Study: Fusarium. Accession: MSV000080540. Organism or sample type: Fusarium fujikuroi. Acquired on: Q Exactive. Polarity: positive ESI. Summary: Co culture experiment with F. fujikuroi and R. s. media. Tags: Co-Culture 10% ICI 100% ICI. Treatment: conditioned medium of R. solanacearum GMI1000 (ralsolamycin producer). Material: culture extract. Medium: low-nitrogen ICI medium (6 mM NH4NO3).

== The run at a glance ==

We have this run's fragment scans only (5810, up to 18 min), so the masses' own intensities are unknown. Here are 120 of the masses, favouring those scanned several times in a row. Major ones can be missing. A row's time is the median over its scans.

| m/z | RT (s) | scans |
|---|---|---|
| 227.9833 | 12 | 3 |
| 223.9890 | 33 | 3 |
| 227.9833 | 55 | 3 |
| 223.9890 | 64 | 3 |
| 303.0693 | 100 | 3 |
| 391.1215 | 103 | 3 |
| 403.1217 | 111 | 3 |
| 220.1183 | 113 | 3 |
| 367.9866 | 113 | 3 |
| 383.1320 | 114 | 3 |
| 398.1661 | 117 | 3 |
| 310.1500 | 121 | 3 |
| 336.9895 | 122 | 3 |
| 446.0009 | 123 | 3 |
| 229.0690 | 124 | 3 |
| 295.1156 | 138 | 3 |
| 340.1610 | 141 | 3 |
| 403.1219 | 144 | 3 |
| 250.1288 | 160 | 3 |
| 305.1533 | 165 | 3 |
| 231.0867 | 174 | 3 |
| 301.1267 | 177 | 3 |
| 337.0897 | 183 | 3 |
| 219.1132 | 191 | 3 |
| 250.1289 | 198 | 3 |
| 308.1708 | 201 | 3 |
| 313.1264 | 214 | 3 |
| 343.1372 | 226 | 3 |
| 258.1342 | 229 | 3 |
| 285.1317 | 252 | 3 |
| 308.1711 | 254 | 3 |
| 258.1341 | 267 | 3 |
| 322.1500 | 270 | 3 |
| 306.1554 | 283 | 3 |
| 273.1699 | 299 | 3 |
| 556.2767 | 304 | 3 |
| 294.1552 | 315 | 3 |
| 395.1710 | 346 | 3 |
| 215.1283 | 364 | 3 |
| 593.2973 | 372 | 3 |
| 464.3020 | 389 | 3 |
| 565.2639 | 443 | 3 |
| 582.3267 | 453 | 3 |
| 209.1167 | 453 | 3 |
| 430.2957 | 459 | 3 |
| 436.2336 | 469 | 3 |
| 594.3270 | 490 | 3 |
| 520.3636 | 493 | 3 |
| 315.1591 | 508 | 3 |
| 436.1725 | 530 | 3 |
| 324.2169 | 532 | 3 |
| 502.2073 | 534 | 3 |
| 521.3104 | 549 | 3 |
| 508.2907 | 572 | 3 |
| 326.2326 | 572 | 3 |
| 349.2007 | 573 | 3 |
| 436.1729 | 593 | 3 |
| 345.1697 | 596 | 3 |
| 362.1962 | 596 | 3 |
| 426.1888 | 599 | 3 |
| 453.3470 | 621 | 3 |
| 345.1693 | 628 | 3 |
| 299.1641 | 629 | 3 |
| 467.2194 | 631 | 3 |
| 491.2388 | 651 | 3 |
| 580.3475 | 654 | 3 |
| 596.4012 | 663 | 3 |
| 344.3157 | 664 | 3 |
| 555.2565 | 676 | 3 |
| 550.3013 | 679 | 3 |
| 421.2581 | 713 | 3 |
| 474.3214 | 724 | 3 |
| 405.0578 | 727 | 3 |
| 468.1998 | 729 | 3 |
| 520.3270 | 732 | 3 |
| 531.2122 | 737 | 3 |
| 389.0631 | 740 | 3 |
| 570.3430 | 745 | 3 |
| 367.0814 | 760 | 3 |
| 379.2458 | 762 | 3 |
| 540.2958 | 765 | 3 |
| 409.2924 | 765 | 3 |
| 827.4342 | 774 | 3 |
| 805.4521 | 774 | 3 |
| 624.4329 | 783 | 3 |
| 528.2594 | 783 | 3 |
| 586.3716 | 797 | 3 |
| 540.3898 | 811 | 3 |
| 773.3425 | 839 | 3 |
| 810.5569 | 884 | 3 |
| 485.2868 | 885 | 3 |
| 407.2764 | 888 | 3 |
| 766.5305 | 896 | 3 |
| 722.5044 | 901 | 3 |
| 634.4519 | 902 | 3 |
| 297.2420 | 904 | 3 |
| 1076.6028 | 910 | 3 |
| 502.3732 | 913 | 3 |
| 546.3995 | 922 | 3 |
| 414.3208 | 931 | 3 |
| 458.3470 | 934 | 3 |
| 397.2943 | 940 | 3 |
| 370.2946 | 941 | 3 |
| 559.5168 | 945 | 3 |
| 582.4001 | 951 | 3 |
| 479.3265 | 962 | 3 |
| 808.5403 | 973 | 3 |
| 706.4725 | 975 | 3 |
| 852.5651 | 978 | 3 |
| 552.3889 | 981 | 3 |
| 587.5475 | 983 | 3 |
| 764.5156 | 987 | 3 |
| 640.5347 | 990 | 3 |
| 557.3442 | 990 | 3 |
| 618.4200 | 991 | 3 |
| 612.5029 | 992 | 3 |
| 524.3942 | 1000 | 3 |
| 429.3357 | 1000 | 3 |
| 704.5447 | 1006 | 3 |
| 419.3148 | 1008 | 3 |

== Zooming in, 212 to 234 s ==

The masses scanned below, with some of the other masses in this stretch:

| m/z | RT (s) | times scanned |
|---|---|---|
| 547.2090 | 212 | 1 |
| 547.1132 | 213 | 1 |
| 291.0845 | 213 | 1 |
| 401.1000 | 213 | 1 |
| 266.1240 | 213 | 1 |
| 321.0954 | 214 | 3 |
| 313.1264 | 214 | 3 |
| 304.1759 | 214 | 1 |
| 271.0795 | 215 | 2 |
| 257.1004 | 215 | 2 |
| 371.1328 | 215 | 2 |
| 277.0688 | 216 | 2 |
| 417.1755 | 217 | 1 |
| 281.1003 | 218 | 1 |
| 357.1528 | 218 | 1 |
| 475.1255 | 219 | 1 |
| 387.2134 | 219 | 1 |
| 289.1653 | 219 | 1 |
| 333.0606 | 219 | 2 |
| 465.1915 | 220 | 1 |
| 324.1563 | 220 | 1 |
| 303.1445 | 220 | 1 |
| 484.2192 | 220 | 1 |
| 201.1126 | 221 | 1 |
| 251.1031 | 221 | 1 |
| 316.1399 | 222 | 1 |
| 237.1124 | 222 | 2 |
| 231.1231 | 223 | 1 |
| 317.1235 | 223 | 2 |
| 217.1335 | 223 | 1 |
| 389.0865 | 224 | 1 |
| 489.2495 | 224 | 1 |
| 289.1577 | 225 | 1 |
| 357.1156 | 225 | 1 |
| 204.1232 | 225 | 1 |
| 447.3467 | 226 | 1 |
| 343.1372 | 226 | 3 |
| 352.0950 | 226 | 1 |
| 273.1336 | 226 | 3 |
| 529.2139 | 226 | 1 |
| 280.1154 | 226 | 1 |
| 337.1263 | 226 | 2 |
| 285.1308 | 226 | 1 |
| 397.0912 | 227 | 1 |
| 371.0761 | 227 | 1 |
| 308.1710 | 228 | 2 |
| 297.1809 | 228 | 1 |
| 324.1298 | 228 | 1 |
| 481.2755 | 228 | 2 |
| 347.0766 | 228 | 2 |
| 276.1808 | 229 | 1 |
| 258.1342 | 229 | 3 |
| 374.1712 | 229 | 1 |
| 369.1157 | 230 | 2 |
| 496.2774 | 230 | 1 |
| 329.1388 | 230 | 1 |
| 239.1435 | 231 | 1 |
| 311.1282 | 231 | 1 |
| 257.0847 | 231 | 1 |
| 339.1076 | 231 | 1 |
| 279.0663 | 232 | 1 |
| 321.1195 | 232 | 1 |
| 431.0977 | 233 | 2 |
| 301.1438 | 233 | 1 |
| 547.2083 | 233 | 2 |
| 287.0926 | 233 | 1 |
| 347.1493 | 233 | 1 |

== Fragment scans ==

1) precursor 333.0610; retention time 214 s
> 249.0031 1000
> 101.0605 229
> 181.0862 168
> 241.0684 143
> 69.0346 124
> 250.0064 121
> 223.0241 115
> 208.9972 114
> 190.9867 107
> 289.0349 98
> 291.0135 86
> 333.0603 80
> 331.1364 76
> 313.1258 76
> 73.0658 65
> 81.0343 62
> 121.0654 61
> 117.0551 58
Low-mass fragments fit 117.0551 C5H9O3+, 101.0605 C5H9O2+, 81.0343 C5H5O+, 73.0658 C4H9O+, 69.0346 C4H5O+. Formula candidates: C10H14N4O7P+, score 0.09.

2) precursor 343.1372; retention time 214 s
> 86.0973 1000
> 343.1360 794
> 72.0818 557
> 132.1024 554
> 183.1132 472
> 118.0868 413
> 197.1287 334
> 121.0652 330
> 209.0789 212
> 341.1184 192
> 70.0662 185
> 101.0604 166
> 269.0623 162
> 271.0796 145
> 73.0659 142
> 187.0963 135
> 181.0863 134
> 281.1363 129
Neutral losses: C6H10O5 to 181.0863. Low-mass fragments fit 132.1024 C6H14NO2+, 118.0868 C5H12NO2+, 86.0973 C5H12N+, 72.0818 C4H10N+, 70.0662 C4H8N+. Possible markers: 86.0973 (leucine or isoleucine immonium), 70.0662 (proline immonium).

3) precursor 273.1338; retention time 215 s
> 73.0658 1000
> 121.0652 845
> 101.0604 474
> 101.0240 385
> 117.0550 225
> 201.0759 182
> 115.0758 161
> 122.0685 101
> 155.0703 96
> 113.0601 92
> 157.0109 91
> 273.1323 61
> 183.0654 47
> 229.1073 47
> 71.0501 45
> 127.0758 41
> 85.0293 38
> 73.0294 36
Low-mass fragments fit 117.0550 C5H9O3+, 115.0758 C6H11O2+, 101.0604 C5H9O2+, 101.0240 C4H5O3+, 73.0658 C4H9O+. Formula candidates: C13H21O6+, score 0.68. The first would be C13H20O6 as [M+H]+.

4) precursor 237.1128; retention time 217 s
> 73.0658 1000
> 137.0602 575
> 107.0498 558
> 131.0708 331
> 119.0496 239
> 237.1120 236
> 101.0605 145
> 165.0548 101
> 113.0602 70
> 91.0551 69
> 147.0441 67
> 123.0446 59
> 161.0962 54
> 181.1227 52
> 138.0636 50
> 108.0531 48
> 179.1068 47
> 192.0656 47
C13H17O4+; most likely C13H16O4 as [M+H]+. No structure assigned.

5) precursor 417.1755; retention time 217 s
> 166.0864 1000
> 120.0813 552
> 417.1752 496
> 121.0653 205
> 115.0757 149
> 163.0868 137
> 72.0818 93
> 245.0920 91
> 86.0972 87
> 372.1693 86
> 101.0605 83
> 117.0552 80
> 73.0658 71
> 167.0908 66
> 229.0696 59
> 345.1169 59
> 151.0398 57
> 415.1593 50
Tentative composition C20H25N4O6+.

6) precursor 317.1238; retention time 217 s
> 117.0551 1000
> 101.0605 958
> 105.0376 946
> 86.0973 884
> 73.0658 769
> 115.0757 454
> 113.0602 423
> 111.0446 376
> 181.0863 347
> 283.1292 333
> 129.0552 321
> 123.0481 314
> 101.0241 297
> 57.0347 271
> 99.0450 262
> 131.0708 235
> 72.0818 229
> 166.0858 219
Low-mass fragments fit 117.0551 C5H9O3+, 115.0757 C6H11O2+, 101.0605 C5H9O2+, 86.0973 C5H12N+, 73.0658 C4H9O+. Possible markers: 86.0973 (leucine or isoleucine immonium).

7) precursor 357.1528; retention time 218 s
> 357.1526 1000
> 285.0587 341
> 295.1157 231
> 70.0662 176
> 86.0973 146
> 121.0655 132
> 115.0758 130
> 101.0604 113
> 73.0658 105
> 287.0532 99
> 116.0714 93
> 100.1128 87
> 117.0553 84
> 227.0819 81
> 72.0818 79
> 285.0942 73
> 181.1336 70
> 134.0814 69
Low-mass fragments fit 115.0758 C6H11O2+, 101.0604 C5H9O2+, 86.0973 C5H12N+, 73.0658 C4H9O+, 70.0662 C4H8N+. Possible markers: 86.0973 (leucine or isoleucine immonium), 70.0662 (proline immonium).

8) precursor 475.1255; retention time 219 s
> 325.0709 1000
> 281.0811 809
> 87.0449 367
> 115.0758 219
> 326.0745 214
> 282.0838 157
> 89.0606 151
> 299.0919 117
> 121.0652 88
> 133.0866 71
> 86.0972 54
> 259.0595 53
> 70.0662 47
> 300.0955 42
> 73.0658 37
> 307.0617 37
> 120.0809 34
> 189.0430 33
Low-mass fragments fit 133.0866 C6H13O3+, 115.0758 C6H11O2+, 89.0606 C4H9O2+, 87.0449 C4H7O2+, 86.0972 C5H12N+. Possible markers: 89.0606 (polyethylene glycol unit).

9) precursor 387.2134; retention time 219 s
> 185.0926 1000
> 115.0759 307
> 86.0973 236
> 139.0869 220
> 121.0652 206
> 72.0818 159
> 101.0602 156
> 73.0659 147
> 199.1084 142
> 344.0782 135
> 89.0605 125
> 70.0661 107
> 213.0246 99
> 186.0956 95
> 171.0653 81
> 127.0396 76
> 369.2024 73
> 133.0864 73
Low-mass fragments fit 115.0759 C6H11O2+, 101.0602 C5H9O2+, 86.0973 C5H12N+, 73.0659 C4H9O+, 72.0818 C4H10N+. Possible markers: 86.0973 (leucine or isoleucine immonium). Formula candidates: C18H31N2O7+, score 0.57. The first would be C18H30N2O7 as [M+H]+.

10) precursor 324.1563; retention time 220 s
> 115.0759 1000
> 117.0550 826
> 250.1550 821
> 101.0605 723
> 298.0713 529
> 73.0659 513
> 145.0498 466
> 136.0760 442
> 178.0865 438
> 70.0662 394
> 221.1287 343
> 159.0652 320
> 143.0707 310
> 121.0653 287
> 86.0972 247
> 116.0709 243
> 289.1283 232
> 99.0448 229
Low-mass fragments fit 117.0550 C5H9O3+, 115.0759 C6H11O2+, 101.0605 C5H9O2+, 73.0659 C4H9O+, 70.0662 C4H8N+. Possible markers: 70.0662 (proline immonium). Formula candidates: C15H22N3O5+, score 0.24.

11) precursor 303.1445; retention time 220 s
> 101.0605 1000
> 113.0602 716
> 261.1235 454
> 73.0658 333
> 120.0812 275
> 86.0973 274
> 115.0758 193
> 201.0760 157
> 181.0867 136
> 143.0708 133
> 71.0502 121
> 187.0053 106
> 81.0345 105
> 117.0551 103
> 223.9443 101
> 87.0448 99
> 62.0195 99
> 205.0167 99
Low-mass fragments fit 120.0812 C8H10N+, 113.0602 C6H9O2+, 101.0605 C5H9O2+, 86.0973 C5H12N+, 73.0658 C4H9O+. Possible markers: 120.0812 (phenylalanine immonium), 86.0973 (leucine or isoleucine immonium). Formula candidates: C15H19N4O3+, score 0.45.

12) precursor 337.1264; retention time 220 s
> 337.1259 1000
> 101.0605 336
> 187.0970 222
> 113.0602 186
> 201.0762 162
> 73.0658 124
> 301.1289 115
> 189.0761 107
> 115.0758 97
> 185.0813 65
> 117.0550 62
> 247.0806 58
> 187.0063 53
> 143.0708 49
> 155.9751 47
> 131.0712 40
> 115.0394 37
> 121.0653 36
Low-mass fragments fit 117.0550 C5H9O3+, 115.0758 C6H11O2+, 113.0602 C6H9O2+, 101.0605 C5H9O2+, 73.0658 C4H9O+. Formula candidates: C17H21O7+, score 0.16; C15H22NaO7+, score 0.09.

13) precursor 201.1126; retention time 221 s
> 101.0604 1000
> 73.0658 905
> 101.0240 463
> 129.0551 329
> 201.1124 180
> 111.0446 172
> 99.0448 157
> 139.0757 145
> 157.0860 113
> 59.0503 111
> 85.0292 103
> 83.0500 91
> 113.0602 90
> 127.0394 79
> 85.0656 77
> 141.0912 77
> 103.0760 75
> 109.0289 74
Ion formula C10H17O4+; adduct and structure open.

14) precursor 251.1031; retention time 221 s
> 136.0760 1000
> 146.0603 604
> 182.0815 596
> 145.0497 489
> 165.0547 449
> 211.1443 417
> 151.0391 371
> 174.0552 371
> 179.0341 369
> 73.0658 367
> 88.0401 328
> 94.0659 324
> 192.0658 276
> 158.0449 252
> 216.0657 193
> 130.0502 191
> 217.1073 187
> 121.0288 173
C12H15N2O4+; most likely C12H14N2O4 as [M+H]+. No structure assigned.

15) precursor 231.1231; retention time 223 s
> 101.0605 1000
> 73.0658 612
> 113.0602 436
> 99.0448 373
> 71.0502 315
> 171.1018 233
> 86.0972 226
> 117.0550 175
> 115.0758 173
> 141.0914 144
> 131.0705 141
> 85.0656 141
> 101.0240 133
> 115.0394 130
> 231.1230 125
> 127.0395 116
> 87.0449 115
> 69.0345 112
Neutral losses: C2H4O2 to 171.1018, C6H10O4 to 85.0656. Low-mass fragments fit 113.0602 C6H9O2+, 101.0605 C5H9O2+, 99.0448 C5H7O2+, 73.0658 C4H9O+, 71.0502 C4H7O+.

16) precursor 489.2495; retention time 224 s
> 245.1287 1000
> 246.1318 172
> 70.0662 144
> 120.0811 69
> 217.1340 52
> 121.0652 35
Ion formula C28H33N4O4+; adduct and structure open. Class: Carboxylic acids and derivatives.

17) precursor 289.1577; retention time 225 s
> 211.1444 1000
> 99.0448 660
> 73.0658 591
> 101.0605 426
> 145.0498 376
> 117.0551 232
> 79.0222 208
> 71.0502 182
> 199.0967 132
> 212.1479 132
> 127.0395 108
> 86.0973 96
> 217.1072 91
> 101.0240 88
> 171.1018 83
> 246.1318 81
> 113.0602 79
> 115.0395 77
Low-mass fragments fit 117.0551 C5H9O3+, 101.0605 C5H9O2+, 99.0448 C5H7O2+, 73.0658 C4H9O+, 71.0502 C4H7O+. Formula candidates: C13H25N2O3S+, score 0.57. The first would be C13H24N2O3S as [M+H]+.

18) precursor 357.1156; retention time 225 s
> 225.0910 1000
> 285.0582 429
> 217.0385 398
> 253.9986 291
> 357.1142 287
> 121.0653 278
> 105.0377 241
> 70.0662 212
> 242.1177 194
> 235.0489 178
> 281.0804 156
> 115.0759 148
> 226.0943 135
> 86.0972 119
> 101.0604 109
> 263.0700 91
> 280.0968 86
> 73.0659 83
Likely metal adduct ion.

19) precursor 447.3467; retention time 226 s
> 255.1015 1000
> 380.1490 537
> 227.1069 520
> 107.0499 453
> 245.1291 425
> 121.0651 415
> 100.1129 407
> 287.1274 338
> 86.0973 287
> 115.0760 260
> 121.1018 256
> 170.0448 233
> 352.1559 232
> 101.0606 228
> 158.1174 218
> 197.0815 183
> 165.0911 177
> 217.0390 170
Low-mass fragments fit 121.1018 C9H13+, 115.0760 C6H11O2+, 107.0499 C7H7O+, 100.1129 C6H14N+, 86.0973 C5H12N+. Possible markers: 86.0973 (leucine or isoleucine immonium).

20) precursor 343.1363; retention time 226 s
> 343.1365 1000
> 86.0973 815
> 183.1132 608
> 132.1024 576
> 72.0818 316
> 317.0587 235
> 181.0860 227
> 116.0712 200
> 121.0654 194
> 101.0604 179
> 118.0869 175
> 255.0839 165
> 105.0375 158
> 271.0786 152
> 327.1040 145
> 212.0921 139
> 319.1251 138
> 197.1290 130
Low-mass fragments fit 132.1024 C6H14NO2+, 116.0712 C5H10NO2+, 101.0604 C5H9O2+, 86.0973 C5H12N+, 72.0818 C4H10N+. Possible markers: 86.0973 (leucine or isoleucine immonium).

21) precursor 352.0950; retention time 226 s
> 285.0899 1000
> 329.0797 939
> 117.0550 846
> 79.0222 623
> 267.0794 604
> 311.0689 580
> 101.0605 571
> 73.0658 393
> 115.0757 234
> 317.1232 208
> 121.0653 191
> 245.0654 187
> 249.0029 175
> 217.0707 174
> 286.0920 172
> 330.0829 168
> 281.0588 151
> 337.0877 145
Low-mass fragments fit 117.0550 C5H9O3+, 115.0757 C6H11O2+, 101.0605 C5H9O2+, 73.0658 C4H9O+.

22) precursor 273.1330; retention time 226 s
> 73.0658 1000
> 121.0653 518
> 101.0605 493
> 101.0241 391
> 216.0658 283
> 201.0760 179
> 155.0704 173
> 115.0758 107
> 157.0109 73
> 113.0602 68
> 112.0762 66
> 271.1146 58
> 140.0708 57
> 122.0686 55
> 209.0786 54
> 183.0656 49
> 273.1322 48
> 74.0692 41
Low-mass fragments fit 115.0758 C6H11O2+, 113.0602 C6H9O2+, 101.0605 C5H9O2+, 101.0241 C4H5O3+, 73.0658 C4H9O+. Formula candidates: C13H21O6+, score 0.73. The first would be C13H20O6 as [M+H]+.

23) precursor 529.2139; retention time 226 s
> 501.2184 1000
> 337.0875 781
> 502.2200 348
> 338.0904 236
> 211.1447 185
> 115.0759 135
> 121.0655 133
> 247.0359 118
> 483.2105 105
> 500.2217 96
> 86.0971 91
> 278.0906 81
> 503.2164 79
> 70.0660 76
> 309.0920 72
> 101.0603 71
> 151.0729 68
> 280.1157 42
Neutral losses: CH2O2 to 483.2105. Low-mass fragments fit 115.0759 C6H11O2+, 101.0603 C5H9O2+, 86.0971 C5H12N+, 70.0660 C4H8N+.

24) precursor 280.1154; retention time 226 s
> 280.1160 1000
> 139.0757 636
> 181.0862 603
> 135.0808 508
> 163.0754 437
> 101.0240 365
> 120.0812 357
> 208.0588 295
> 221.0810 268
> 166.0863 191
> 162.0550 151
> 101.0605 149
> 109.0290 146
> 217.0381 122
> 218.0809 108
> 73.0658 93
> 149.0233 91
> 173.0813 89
Low-mass fragments fit 120.0812 C8H10N+, 109.0290 C6H5O2+, 101.0605 C5H9O2+, 101.0240 C4H5O3+, 73.0658 C4H9O+. Possible markers: 120.0812 (phenylalanine immonium).

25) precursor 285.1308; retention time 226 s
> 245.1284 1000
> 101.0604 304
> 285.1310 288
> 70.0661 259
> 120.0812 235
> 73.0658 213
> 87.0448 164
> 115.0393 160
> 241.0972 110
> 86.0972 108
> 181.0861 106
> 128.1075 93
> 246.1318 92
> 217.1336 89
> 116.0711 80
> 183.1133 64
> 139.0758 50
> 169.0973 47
Low-mass fragments fit 120.0812 C8H10N+, 101.0604 C5H9O2+, 87.0448 C4H7O2+, 73.0658 C4H9O+, 70.0661 C4H8N+. Possible markers: 120.0812 (phenylalanine immonium), 70.0661 (proline immonium).

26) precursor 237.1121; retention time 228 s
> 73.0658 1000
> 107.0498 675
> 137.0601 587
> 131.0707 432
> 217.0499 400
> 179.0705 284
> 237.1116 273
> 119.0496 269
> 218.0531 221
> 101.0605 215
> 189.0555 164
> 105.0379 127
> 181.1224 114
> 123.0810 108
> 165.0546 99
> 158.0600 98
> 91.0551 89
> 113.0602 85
C13H17O4+; most likely C13H16O4 as [M+H]+. No structure assigned.

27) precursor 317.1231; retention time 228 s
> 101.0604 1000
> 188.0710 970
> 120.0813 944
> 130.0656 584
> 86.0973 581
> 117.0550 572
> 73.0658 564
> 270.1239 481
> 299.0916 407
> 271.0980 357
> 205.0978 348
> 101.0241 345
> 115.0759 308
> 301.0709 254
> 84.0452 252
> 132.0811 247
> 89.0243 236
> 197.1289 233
Low-mass fragments fit 130.0656 C9H8N+, 120.0813 C8H10N+, 117.0550 C5H9O3+, 101.0604 C5H9O2+, 86.0973 C5H12N+. Possible markers: 130.0656 (indole methylene), 120.0813 (phenylalanine immonium), 86.0973 (leucine or isoleucine immonium).

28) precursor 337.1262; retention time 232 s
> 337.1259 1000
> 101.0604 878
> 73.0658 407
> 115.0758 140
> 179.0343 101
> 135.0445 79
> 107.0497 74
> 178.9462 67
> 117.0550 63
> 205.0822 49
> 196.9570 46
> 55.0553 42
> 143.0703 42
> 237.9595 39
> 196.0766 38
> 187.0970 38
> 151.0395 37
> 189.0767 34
Low-mass fragments fit 117.0550 C5H9O3+, 115.0758 C6H11O2+, 107.0497 C7H7O+, 101.0604 C5H9O2+, 73.0658 C4H9O+. Formula candidates: C17H21O7+, score 0.12.

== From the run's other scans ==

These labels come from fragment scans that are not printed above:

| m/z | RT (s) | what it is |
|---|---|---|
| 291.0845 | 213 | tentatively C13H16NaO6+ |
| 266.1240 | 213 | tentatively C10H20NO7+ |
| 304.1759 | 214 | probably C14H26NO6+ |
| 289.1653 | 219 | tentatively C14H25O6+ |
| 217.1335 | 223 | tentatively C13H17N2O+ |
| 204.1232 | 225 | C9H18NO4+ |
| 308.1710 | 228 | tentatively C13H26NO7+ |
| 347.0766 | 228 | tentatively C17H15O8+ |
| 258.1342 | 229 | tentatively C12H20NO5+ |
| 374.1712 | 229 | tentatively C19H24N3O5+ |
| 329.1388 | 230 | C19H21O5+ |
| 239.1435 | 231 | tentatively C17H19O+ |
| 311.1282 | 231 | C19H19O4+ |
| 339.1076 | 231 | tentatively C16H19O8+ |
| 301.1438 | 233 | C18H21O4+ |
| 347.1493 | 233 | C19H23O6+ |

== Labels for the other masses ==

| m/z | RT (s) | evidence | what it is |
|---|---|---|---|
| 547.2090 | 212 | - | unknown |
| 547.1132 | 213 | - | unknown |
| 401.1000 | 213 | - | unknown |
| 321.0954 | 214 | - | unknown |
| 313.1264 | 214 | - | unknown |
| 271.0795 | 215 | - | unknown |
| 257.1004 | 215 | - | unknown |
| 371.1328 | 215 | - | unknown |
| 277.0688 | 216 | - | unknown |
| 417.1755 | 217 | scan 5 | tentatively C20H25N4O6+ |
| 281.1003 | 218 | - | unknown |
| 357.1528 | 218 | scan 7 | unknown |
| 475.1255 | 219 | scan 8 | unknown |
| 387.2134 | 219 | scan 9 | unknown |
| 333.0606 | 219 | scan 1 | unknown |
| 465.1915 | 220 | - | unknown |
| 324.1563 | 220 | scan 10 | unknown |
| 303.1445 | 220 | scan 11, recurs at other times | unknown (perhaps background, or a peak's tail) |
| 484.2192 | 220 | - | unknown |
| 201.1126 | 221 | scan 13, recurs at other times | C10H17O4+ (perhaps background, or a peak's tail) |
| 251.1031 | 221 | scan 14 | probably C12H14N2O4 [M+H]+ |
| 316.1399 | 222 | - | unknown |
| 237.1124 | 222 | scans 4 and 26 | probably C13H16O4 [M+H]+ |
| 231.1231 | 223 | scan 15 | unknown |
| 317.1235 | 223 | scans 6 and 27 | unknown |
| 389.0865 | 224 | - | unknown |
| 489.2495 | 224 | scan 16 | C28H33N4O4+ |
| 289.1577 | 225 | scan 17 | unknown |
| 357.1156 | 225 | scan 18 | probably a metal adduct ion |
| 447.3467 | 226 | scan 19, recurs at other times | unknown (perhaps background, or a peak's tail) |
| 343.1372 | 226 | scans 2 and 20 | unknown |
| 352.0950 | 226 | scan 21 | unknown |
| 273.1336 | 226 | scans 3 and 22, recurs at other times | unknown (perhaps background, or a peak's tail) |
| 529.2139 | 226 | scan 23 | unknown |
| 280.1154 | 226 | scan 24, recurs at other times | unknown (perhaps background, or a peak's tail) |
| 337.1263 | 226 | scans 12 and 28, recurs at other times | unknown (perhaps background, or a peak's tail) |
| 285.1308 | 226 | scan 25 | unknown |
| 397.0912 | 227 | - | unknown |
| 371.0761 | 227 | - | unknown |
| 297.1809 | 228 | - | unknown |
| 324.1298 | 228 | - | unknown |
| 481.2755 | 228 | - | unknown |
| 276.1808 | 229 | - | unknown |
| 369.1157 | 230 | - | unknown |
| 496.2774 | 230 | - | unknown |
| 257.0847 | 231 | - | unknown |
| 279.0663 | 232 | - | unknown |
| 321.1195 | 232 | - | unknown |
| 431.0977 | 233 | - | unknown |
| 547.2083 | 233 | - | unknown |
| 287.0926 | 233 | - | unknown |